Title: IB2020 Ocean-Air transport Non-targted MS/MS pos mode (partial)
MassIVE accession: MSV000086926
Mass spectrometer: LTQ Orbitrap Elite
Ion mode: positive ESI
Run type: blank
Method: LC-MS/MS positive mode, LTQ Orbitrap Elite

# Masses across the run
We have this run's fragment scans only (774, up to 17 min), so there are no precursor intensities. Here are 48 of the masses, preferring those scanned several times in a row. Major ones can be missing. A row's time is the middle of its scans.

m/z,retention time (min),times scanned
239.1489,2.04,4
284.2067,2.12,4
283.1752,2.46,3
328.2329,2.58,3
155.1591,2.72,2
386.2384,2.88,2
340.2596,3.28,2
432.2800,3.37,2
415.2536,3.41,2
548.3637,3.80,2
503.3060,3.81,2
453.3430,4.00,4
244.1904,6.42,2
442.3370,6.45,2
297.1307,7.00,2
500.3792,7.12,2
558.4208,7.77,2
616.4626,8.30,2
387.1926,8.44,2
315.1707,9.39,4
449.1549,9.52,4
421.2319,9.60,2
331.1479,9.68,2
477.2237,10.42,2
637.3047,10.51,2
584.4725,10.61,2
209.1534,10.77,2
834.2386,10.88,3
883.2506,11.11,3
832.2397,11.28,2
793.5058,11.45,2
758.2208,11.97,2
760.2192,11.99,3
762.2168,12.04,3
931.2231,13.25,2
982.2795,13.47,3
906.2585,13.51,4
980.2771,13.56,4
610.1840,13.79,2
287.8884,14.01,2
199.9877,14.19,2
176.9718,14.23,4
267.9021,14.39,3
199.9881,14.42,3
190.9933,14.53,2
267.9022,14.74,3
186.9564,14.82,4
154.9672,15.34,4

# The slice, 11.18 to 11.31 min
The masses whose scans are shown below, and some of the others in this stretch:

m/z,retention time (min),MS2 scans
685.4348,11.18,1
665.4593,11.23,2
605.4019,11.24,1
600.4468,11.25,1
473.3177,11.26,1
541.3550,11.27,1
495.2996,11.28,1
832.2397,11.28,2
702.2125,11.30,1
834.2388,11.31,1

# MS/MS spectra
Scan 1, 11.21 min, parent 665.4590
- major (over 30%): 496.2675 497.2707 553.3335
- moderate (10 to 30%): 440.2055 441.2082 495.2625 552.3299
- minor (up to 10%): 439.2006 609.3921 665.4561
Ion formula probably C42H64O4P+. What was isolated is the M+2 isotope of that ion.

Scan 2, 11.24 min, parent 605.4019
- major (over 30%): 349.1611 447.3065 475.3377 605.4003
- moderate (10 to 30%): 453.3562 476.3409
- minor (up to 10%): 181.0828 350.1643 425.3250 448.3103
Ion formula probably C33H58NaO8+.
Assigned peaks: 181.0828 C8H14NaO3+; 349.1611 C17H26NaO6+; 425.3250 C25H45O5+ (C8H13NaO3 lost); 447.3065 C25H44NaO5+ (C8H14O3 lost); 453.3562 C27H49O5+ (C6H9NaO3 lost); 475.3377 C27H48NaO5+ (C6H10O3 lost); 605.4003 C33H58NaO8+ precursor

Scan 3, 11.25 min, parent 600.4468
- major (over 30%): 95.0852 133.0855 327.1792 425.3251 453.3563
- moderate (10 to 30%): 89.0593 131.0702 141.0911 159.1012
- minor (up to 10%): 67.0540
Ion formula probably C33H62NO8+.
Assigned peaks: 67.0540 C5H7+; 95.0852 C7H11+; 131.0702 C6H11O3+; 141.0911 C8H13O2+; 159.1012 C8H15O3+; 327.1792 C17H27O6+; 425.3251 C25H45O5+ (C8H17NO3 lost); 453.3563 C27H49O5+ (C6H13NO3 lost)

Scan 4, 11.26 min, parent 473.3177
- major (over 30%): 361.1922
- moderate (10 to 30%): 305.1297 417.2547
Ion formula probably C29H46O3P+. Confidence 0.72. Likely class: Benzene and substituted derivatives.
Assigned peaks: 305.1297 C17H22O3P+ (C12H24 lost); 361.1922 C21H30O3P+ (C8H16 lost); 417.2547 C25H38O3P+ (C4H8 lost)

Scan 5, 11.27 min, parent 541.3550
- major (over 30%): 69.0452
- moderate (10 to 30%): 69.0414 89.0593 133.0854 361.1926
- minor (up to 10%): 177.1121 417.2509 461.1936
Ion formula probably C26H53O11+. This spectrum alone may not be enough to confirm it. Some main peaks are unassigned, so the spectrum may be mixed.

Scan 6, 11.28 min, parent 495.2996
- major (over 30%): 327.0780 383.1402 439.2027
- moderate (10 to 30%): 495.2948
Ion formula probably C29H45NaO3P+. This ion alone may not settle the call. Some main peaks are unassigned, so the spectrum may be mixed.

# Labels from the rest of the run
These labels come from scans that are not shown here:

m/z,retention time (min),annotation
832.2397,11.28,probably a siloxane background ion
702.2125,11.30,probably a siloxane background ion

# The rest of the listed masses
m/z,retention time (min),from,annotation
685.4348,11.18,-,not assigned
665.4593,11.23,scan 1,perhaps an isotope peak of C42H64O4P+
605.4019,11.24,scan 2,tentatively C33H58NaO8+
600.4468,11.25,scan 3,tentatively C33H62NO8+
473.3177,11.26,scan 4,tentatively C29H46O3P+
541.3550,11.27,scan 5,tentatively C26H53O11+ (the spectrum may be mixed)
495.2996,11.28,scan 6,tentatively C29H45NaO3P+ (the spectrum may be mixed)
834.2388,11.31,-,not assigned